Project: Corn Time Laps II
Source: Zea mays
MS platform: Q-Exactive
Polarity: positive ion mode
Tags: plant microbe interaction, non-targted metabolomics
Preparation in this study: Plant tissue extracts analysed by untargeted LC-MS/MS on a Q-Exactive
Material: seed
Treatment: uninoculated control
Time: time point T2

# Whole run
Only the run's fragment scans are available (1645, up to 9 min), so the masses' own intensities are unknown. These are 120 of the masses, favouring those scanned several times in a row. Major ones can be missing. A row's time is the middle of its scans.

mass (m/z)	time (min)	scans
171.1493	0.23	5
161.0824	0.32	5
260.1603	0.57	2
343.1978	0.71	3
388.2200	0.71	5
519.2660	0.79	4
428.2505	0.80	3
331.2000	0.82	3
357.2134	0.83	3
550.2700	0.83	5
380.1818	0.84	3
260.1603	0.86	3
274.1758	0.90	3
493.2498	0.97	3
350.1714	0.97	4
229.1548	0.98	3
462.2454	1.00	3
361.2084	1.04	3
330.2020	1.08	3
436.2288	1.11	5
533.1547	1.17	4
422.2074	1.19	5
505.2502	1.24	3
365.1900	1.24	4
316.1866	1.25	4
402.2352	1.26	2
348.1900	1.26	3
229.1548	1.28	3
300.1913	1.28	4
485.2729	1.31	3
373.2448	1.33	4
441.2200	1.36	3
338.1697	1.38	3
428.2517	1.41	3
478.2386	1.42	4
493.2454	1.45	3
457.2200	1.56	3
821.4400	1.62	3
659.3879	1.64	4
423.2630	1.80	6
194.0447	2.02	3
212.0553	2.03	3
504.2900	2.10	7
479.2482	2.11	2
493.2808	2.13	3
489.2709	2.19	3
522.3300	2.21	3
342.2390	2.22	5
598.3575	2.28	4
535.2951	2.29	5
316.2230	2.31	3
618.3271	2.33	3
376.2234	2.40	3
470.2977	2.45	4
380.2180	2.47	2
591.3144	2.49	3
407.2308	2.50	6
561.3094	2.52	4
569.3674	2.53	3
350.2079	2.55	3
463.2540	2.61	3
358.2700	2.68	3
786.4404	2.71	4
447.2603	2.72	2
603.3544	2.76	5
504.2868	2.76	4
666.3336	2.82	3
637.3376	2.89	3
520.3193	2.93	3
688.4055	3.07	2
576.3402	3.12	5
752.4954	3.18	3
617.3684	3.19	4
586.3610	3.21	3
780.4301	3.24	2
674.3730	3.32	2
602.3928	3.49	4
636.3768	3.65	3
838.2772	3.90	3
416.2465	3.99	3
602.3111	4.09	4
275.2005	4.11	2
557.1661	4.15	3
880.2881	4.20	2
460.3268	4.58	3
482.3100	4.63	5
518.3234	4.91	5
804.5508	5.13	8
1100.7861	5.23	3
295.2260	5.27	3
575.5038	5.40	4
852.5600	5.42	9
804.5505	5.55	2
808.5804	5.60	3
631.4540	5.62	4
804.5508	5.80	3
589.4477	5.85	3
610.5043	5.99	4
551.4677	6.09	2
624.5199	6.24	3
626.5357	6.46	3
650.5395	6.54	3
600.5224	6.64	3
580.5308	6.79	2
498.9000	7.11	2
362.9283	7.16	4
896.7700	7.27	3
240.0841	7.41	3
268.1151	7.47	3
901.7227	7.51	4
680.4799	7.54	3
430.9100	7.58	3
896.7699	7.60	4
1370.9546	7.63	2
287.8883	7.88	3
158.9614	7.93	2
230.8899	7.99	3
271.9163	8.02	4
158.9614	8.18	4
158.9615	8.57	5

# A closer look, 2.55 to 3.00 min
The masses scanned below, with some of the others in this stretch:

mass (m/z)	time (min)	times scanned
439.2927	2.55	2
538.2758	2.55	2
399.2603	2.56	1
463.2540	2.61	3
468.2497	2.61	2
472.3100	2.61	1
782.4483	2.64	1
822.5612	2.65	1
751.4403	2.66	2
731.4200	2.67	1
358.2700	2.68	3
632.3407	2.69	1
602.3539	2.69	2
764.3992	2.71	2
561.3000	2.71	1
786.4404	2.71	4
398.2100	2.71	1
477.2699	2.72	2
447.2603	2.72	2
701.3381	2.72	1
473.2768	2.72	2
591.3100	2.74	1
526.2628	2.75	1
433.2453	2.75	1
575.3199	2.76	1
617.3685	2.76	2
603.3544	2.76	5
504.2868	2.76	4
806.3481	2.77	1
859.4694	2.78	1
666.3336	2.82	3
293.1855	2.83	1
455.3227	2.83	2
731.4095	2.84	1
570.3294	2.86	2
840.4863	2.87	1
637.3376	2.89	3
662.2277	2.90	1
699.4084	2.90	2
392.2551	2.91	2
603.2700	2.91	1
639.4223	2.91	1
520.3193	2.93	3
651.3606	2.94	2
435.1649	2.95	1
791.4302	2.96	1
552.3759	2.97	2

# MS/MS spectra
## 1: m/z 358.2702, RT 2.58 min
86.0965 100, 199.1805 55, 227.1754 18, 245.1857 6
C18H36N3O4+; most likely C18H35N3O4 as [M+H]+. No structure assigned. (p = 0.99).
Annotated peaks:
- 245.1857 C12H25N2O3+
- 227.1754 C12H23N2O2+
- 199.1805 C11H23N2O+
- 86.0965 C5H12N+
Ranked candidates for C18H35N3O4 [M+H]+:
- Leu-leu-leu, CC(C)CC(N)C(=O)NC(CC(C)C)C(=O)NC(CC(C)C)C(=O)O, p=0.15
- Ile-Ile-Ile, CCC(C)C(N)C(=O)NC(C(=O)NC(C(=O)O)C(C)CC)C(C)CC, p=0.04
- something else, p=0.81

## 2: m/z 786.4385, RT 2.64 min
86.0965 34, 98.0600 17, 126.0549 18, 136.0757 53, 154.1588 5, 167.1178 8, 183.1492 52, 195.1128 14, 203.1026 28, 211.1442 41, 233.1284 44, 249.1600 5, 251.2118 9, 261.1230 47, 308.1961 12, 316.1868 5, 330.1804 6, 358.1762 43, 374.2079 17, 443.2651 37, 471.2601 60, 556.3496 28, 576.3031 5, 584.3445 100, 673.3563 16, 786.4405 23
Ion formula probably C39H60N7O10+. (p = 0.58).
Annotated peaks:
- 786.4405 C39H60N7O10+ precursor
- 576.3031 C28H42N5O8+
- 330.1804 C18H24N3O3+
- 308.1961 C16H26N3O3+
- 261.1230 C14H17N2O3+
- 251.2118 C15H27N2O+
- 249.1600 C14H21N2O2+
- 233.1284 C13H17N2O2+
- 211.1442 C11H19N2O2+
- 203.1026 C8H15N2O4+
- 195.1128 C10H15N2O2+
- 183.1492 C10H19N2O+
- 167.1178 C9H15N2O+
- 154.1588 C10H20N+
- 136.0757 C8H10NO+
- 126.0549 C6H8NO2+
- 98.0600 C5H8NO+
- 86.0965 C5H12N+

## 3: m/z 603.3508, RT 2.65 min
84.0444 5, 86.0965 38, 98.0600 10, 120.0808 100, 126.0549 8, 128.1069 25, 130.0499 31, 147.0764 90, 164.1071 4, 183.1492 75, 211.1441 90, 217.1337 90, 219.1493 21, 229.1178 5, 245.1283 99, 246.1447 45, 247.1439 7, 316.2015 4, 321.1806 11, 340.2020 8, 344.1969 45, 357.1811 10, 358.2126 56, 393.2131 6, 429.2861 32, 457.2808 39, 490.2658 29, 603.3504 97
C30H47N6O7+; most likely C30H46N6O7 as [M+H]+. No structure assigned. A better scan would help confirm this. (p = 0.89).
Annotated peaks:
- 603.3504 C30H47N6O7+ precursor
- 490.2658 C24H36N5O6+
- 457.2808 C25H37N4O4+
- 393.2131 C19H29N4O5+
- 358.2126 C20H28N3O3+
- 357.1811 C20H25N2O4+
- 344.1969 C19H26N3O3+
- 340.2020 C20H26N3O2+
- 316.2015 C18H26N3O2+
- 247.1439 C14H19N2O2+
- 246.1447 C10H20N3O4+
- 245.1283 C14H17N2O2+
- 229.1178 C10H17N2O4+
- 219.1493 C13H19N2O+
- 217.1337 C13H17N2O+
- 211.1441 C11H19N2O2+
- 183.1492 C10H19N2O+
- 164.1071 C10H14NO+
- 147.0764 C5H11N2O3+
- 130.0499 C5H8NO3+
- 128.1069 C7H14NO+
- 126.0549 C6H8NO2+
- 120.0808 C8H10N+
- 98.0600 C5H8NO+
- 86.0965 C5H12N+
- 84.0444 C4H6NO+

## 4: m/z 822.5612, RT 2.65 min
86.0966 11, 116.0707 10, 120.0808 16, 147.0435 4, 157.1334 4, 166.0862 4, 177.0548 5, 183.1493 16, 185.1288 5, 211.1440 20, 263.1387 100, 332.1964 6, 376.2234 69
Fragments with one fitting formula: 120.0808 C8H10N+, 116.0707 C5H10NO2+, 86.0966 C5H12N+. No formula scored well. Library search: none.

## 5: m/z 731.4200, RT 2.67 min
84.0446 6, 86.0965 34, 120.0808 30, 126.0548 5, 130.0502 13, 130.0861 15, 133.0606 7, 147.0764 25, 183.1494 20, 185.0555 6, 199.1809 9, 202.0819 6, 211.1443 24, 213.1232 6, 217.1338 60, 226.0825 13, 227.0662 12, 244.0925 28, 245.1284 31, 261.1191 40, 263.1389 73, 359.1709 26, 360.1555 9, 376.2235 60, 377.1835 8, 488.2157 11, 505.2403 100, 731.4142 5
Fragments with one fitting formula: 147.0764 C5H11N2O3+, 130.0502 C5H8NO3+, 120.0808 C8H10N+, 86.0965 C5H12N+, 84.0446 C4H6NO+. No formula scored well. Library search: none.

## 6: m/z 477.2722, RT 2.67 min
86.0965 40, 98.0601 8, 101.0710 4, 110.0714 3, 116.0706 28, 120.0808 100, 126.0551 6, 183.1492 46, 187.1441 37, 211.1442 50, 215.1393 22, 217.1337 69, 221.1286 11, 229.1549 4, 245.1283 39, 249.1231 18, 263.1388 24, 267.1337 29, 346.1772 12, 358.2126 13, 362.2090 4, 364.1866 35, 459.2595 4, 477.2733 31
C24H37N4O6+; most likely C24H36N4O6 as [M+H]+. No structure assigned. (p = 0.96). Likely class: Polypeptides.
Annotated peaks:
- 477.2733 C24H37N4O6+ precursor
- 459.2595 C24H35N4O5+
- 364.1866 C18H26N3O5+
- 358.2126 C20H28N3O3+
- 346.1772 C18H24N3O4+
- 267.1337 C13H19N2O4+
- 263.1388 C14H19N2O3+
- 249.1231 C13H17N2O3+
- 245.1283 C14H17N2O2+
- 229.1549 C11H21N2O3+
- 221.1286 C12H17N2O2+
- 217.1337 C13H17N2O+
- 215.1393 C10H19N2O3+
- 211.1442 C11H19N2O2+
- 187.1441 C9H19N2O2+
- 183.1492 C10H19N2O+
- 126.0551 C6H8NO2+
- 120.0808 C8H10N+
- 116.0706 C5H10NO2+
- 98.0601 C5H8NO+
- 86.0965 C5H12N+

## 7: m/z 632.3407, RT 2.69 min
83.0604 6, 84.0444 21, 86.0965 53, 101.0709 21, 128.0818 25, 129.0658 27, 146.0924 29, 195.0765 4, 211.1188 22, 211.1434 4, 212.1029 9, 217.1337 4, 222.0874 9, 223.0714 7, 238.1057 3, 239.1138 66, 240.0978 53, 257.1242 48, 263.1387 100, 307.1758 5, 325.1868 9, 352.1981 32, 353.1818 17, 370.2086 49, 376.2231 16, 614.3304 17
C30H46N7O8+; most likely C30H45N7O8 as [M+H]+. No structure assigned. (p = 0.83). Likely class: Polypeptides.
Annotated peaks:
- 614.3304 C30H44N7O7+
- 370.2086 C16H28N5O5+
- 353.1818 C16H25N4O5+
- 263.1387 C14H19N2O3+
- 240.0978 C10H14N3O4+
- 223.0714 C10H11N2O4+
- 222.0874 C10H12N3O3+
- 217.1337 C13H17N2O+
- 212.1029 C9H14N3O3+
- 195.0765 C9H11N2O3+
- 146.0924 C5H12N3O2+
- 129.0658 C5H9N2O2+
- 128.0818 C5H10N3O+
- 101.0709 C4H9N2O+
- 86.0965 C5H12N+
- 84.0444 C4H6NO+
- 83.0604 C4H7N2+

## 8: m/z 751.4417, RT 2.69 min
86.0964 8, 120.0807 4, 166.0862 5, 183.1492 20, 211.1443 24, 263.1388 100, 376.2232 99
Composition C40H59N6O8+; not identified further. (p = 0.96).
Annotated peaks:
- 376.2232 C20H30N3O4+
- 263.1388 C14H19N2O3+
- 211.1443 C11H19N2O2+
- 183.1492 C10H19N2O+
- 166.0862 C9H12NO2+
- 86.0964 C5H12N+

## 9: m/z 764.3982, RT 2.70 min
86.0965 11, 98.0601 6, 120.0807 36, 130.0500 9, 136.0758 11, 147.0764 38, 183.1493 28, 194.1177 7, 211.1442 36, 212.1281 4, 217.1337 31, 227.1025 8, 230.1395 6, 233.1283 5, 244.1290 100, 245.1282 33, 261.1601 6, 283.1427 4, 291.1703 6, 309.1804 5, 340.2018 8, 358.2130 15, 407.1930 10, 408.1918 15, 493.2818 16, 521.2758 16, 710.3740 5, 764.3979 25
Fragments with one fitting formula: 147.0764 C5H11N2O3+, 136.0758 C8H10NO+, 130.0500 C5H8NO3+, 120.0807 C8H10N+, 98.0601 C5H8NO+, 86.0965 C5H12N+. No formula scored well. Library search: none.

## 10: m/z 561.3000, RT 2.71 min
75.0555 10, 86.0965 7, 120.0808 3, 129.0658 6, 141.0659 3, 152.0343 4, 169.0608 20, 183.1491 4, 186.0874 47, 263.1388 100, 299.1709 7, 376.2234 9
C27H41N6O7+; most likely C27H40N6O7 as [M+H]+. No structure assigned. (p = 0.81).
Annotated peaks:
- 376.2234 C20H30N3O4+
- 299.1709 C13H23N4O4+
- 263.1388 C14H19N2O3+
- 186.0874 C7H12N3O3+
- 169.0608 C7H9N2O3+
- 129.0658 C5H9N2O2+
- 86.0965 C5H12N+
- 75.0555 C2H7N2O+

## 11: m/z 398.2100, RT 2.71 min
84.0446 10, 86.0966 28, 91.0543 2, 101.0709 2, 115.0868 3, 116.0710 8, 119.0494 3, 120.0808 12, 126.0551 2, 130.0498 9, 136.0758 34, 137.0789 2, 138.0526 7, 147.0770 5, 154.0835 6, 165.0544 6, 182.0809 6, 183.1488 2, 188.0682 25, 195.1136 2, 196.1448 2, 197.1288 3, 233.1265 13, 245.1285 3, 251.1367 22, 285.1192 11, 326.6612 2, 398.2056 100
Fragments with one fitting formula: 136.0758 C8H10NO+, 130.0498 C5H8NO3+, 126.0551 C6H8NO2+, 120.0808 C8H10N+, 116.0710 C5H10NO2+, 115.0868 C5H11N2O+, 101.0709 C4H9N2O+, 91.0543 C7H7+, 86.0966 C5H12N+, 84.0446 C4H6NO+. No formula scored well. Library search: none.

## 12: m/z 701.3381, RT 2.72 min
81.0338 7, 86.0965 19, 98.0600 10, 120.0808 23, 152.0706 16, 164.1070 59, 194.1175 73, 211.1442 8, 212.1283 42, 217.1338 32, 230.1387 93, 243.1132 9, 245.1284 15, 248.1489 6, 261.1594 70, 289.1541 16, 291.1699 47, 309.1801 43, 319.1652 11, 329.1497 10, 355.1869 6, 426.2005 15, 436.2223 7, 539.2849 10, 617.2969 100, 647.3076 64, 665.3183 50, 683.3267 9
Losses from the precursor: 2 H2O to 665.3183, 3 H2O to 647.3076, C6H10O5 to 539.2849. Candidate ion formulas, none certain: C41H47F2N2O6+ 0.83; C35H49N4O11+ 0.15. If right, neutral C41H46F2N2O6, [M+H]+. Under C41H47F2N2O6+: assigned product ions: 683.3267 C41H45F2N2O5+, 665.3183 C41H43F2N2O4+, 647.3076 C41H41F2N2O3+, 617.2969 C40H39F2N2O2+, 309.1801 C16H25N2O4+, 291.1699 C16H23N2O3+, 289.1541 C16H21N2O3+, 261.1594 C15H21N2O2+, 248.1489 C11H22NO5+, 230.1387 C11H20NO4+, 194.1175 C11H16NO2+, 164.1070 C10H14NO+, 152.0706 C8H10NO2+, 120.0808 C8H10N+, 98.0600 C5H8NO+, 86.0965 C5H12N+. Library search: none.

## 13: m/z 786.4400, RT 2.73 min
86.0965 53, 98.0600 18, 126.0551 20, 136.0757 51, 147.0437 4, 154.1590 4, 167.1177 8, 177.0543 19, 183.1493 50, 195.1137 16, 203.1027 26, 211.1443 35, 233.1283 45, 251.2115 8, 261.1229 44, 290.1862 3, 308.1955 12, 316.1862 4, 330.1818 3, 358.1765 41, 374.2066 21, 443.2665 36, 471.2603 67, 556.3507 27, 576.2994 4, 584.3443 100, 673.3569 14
Ion formula probably C39H60N7O10+. (p = 0.58).
Annotated peaks:
- 576.2994 C23H42N7O10+
- 443.2665 C24H35N4O4+
- 374.2066 C20H28N3O4+
- 316.1862 C14H26N3O5+
- 261.1229 C14H17N2O3+
- 251.2115 C15H27N2O+
- 233.1283 C13H17N2O2+
- 211.1443 C11H19N2O2+
- 203.1027 C8H15N2O4+
- 195.1137 C10H15N2O2+
- 183.1493 C10H19N2O+
- 177.0543 C10H9O3+
- 167.1177 C9H15N2O+
- 136.0757 C8H10NO+
- 126.0551 C6H8NO2+
- 98.0600 C5H8NO+
- 86.0965 C5H12N+

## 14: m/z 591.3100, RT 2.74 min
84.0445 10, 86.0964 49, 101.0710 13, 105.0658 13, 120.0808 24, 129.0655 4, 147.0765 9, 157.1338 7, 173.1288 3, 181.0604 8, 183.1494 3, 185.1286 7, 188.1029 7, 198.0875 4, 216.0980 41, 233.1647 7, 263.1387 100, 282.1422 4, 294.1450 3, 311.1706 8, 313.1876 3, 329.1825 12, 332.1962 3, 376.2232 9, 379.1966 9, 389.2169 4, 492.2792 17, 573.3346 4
C28H43N6O8+; most likely C28H42N6O8 as [M+H]+. No structure assigned. A better scan would help confirm this. (p = 0.81).
Annotated peaks:
- 492.2792 C24H38N5O6+
- 379.1966 C18H27N4O5+
- 376.2232 C20H30N3O4+
- 329.1825 C14H25N4O5+
- 263.1387 C14H19N2O3+
- 233.1647 C14H21N2O+
- 216.0980 C8H14N3O4+
- 198.0875 C8H12N3O3+
- 188.1029 C7H14N3O3+
- 185.1286 C9H17N2O2+
- 181.0604 C8H9N2O3+
- 157.1338 C8H17N2O+
- 147.0765 C5H11N2O3+
- 120.0808 C8H10N+
- 105.0658 C3H9N2O2+
- 101.0710 C4H9N2O+
- 86.0964 C5H12N+
- 84.0445 C4H6NO+

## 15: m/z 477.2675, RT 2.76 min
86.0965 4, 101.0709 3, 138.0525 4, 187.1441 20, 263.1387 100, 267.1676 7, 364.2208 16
C24H37N4O6+; most likely C24H36N4O6 as [M+H]+. No structure assigned. (p = 0.89).
Annotated peaks:
- 263.1387 C14H19N2O3+
- 187.1441 C9H19N2O2+
- 86.0965 C5H12N+
Ranked candidates for C24H36N4O6 [M+H]+:
- CCC(C)C(NC(=O)C(N)C(C)O)C(=O)N1CCCC1C(=O)NC(Cc1ccccc1)C(=O)O (in silico), p=0.12
- CC(C)CC(NC(=O)C(N)C(C)O)C(=O)N1CCCC1C(=O)NC(Cc1ccccc1)C(=O)O (in silico), p=0.07
- something else, p=0.81

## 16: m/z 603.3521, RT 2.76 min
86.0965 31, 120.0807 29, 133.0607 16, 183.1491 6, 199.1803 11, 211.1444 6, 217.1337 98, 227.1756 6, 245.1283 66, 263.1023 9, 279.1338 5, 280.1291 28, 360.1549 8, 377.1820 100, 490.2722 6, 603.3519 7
C30H47N6O7+; most likely C30H46N6O7 as [M+H]+. No structure assigned. (p = 0.99).
Annotated peaks:
- 603.3519 C30H47N6O7+ precursor
- 490.2722 C29H36N3O4+
- 377.1820 C18H25N4O5+
- 360.1549 C18H22N3O5+
- 280.1291 C13H18N3O4+
- 263.1023 C13H15N2O4+
- 245.1283 C14H17N2O2+
- 227.1756 C12H23N2O2+
- 217.1337 C13H17N2O+
- 211.1444 C11H19N2O2+
- 199.1803 C11H23N2O+
- 183.1491 C10H19N2O+
- 133.0607 C4H9N2O3+
- 120.0807 C8H10N+
- 86.0965 C5H12N+

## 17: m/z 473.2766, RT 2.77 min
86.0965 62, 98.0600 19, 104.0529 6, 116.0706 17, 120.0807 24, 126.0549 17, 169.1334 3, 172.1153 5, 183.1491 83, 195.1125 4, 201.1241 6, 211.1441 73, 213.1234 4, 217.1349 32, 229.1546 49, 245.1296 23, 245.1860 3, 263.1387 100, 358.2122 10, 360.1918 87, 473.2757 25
C25H37N4O5+; most likely C25H36N4O5 as [M+H]+. No structure assigned. (p = 0.99). Likely class: Polypeptides.
Annotated peaks:
- 473.2757 C25H37N4O5+ precursor
- 360.1918 C19H26N3O4+
- 358.2122 C20H28N3O3+
- 263.1387 C14H19N2O3+
- 245.1296 C14H17N2O2+
- 229.1546 C11H21N2O3+
- 211.1441 C11H19N2O2+
- 201.1241 C9H17N2O3+
- 183.1491 C10H19N2O+
- 126.0549 C6H8NO2+
- 120.0807 C8H10N+
- 116.0706 C5H10NO2+
- 98.0600 C5H8NO+
- 86.0965 C5H12N+
Ranked candidates for C25H36N4O5 [M+H]+:
- CCC(C)C(N)C(=O)N1CCCC1C(=O)N1CCCC1C(=O)NC(Cc1ccccc1)C(=O)O (in silico), p=0.10
- CC(C)CC(N)C(=O)N1CCCC1C(=O)N1CCCC1C(=O)NC(Cc1ccccc1)C(=O)O (in silico), p=0.08
- something else, p=0.82

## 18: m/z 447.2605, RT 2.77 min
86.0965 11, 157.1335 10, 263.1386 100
C23H35N4O5+; most likely C23H34N4O5 as [M+H]+. No structure assigned. (p = 0.88). Likely class: Polypeptides. A better scan would help confirm this.
Annotated peaks:
- 263.1386 C14H19N2O3+
- 157.1335 C8H17N2O+
- 86.0965 C5H12N+

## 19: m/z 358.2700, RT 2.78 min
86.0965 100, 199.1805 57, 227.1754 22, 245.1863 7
C18H36N3O4+; most likely C18H35N3O4 as [M+H]+. No structure assigned. (p = 0.99).
Annotated peaks:
- 245.1863 C12H25N2O3+
- 227.1754 C12H23N2O2+
- 199.1805 C11H23N2O+
- 86.0965 C5H12N+
Ranked candidates for C18H35N3O4 [M+H]+:
- Leu-leu-leu, CC(C)CC(N)C(=O)NC(CC(C)C)C(=O)NC(CC(C)C)C(=O)O, p=0.15
- Ile-Ile-Ile, CCC(C)C(N)C(=O)NC(C(=O)NC(C(=O)O)C(C)CC)C(C)CC, p=0.04
- something else, p=0.81

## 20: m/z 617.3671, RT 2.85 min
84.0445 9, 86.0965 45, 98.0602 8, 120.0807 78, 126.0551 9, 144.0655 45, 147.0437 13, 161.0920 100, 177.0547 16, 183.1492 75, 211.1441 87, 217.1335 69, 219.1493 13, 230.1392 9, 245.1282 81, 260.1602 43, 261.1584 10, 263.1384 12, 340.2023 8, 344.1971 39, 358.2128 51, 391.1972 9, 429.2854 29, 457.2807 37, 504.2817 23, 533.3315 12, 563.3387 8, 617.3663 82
Ion formula probably C31H49N6O7+. A better scan would help confirm this. (p = 0.62).
Annotated peaks:
- 617.3663 C31H49N6O7+ precursor
- 533.3315 C28H45N4O6+
- 504.2817 C25H38N5O6+
- 457.2807 C25H37N4O4+
- 391.1972 C19H27N4O5+
- 358.2128 C20H28N3O3+
- 344.1971 C19H26N3O3+
- 340.2023 C20H26N3O2+
- 263.1384 C14H19N2O3+
- 260.1602 C11H22N3O4+
- 245.1282 C14H17N2O2+
- 219.1493 C13H19N2O+
- 217.1335 C13H17N2O+
- 211.1441 C11H19N2O2+
- 183.1492 C10H19N2O+
- 177.0547 C10H9O3+
- 161.0920 C6H13N2O3+
- 147.0437 C9H7O2+
- 144.0655 C6H10NO3+
- 126.0551 C6H8NO2+
- 120.0807 C8H10N+
- 98.0602 C5H8NO+
- 86.0965 C5H12N+
- 84.0445 C4H6NO+

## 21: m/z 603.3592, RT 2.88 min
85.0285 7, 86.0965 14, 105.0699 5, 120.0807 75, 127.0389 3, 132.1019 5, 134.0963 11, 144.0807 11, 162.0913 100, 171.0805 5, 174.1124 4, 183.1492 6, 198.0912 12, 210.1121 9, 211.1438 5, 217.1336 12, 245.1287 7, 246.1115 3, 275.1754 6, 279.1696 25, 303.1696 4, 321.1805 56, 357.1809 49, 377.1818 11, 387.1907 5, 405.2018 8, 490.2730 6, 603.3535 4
Ion formula probably C31H48N5O7+. What was isolated is the M+1 isotope of that ion. (p = 0.68)

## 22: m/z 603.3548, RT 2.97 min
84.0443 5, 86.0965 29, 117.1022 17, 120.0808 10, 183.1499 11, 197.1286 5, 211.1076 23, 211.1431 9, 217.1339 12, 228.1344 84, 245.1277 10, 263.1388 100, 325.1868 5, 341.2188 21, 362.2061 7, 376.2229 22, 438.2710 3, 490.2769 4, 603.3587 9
Fragments with one fitting formula: 120.0808 C8H10N+, 117.1022 C5H13N2O+, 86.0965 C5H12N+, 84.0443 C4H6NO+. No formula scored well. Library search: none.

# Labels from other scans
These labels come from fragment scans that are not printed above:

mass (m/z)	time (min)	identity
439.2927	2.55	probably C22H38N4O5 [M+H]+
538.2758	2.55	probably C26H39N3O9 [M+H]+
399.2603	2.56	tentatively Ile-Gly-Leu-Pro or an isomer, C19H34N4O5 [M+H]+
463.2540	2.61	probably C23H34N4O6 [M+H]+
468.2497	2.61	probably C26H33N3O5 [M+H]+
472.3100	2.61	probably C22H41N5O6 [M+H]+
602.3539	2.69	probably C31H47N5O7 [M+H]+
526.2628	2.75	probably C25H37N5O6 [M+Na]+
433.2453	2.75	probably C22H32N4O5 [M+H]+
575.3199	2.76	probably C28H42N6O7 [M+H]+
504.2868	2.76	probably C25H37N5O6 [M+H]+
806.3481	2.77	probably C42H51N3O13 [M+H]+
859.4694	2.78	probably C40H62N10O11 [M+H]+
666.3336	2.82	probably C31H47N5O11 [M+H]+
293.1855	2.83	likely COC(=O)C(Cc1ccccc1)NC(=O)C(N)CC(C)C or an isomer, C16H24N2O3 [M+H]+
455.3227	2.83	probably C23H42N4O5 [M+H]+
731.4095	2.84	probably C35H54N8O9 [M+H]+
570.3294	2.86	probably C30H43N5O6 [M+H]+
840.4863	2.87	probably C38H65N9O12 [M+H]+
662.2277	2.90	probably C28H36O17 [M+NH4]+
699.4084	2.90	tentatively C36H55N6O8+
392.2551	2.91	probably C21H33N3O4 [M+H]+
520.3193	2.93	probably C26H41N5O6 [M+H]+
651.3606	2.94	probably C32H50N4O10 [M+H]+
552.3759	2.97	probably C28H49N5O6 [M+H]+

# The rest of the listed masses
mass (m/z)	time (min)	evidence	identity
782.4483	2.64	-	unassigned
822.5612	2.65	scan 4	unassigned
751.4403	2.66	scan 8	C40H59N6O8+
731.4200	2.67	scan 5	unassigned
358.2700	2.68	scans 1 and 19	probably C18H35N3O4 [M+H]+
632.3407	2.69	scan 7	probably C30H45N7O8 [M+H]+
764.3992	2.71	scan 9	unassigned
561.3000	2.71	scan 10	probably C27H40N6O7 [M+H]+
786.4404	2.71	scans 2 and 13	tentatively C39H60N7O10+
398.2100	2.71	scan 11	unassigned
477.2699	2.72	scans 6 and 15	probably C24H36N4O6 [M+H]+
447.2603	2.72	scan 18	probably C23H34N4O5 [M+H]+
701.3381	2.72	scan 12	unassigned
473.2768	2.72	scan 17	probably C25H36N4O5 [M+H]+
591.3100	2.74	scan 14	probably C28H42N6O8 [M+H]+
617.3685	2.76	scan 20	tentatively C31H49N6O7+
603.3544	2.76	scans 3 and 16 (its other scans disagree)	probably C30H46N6O7 [M+H]+
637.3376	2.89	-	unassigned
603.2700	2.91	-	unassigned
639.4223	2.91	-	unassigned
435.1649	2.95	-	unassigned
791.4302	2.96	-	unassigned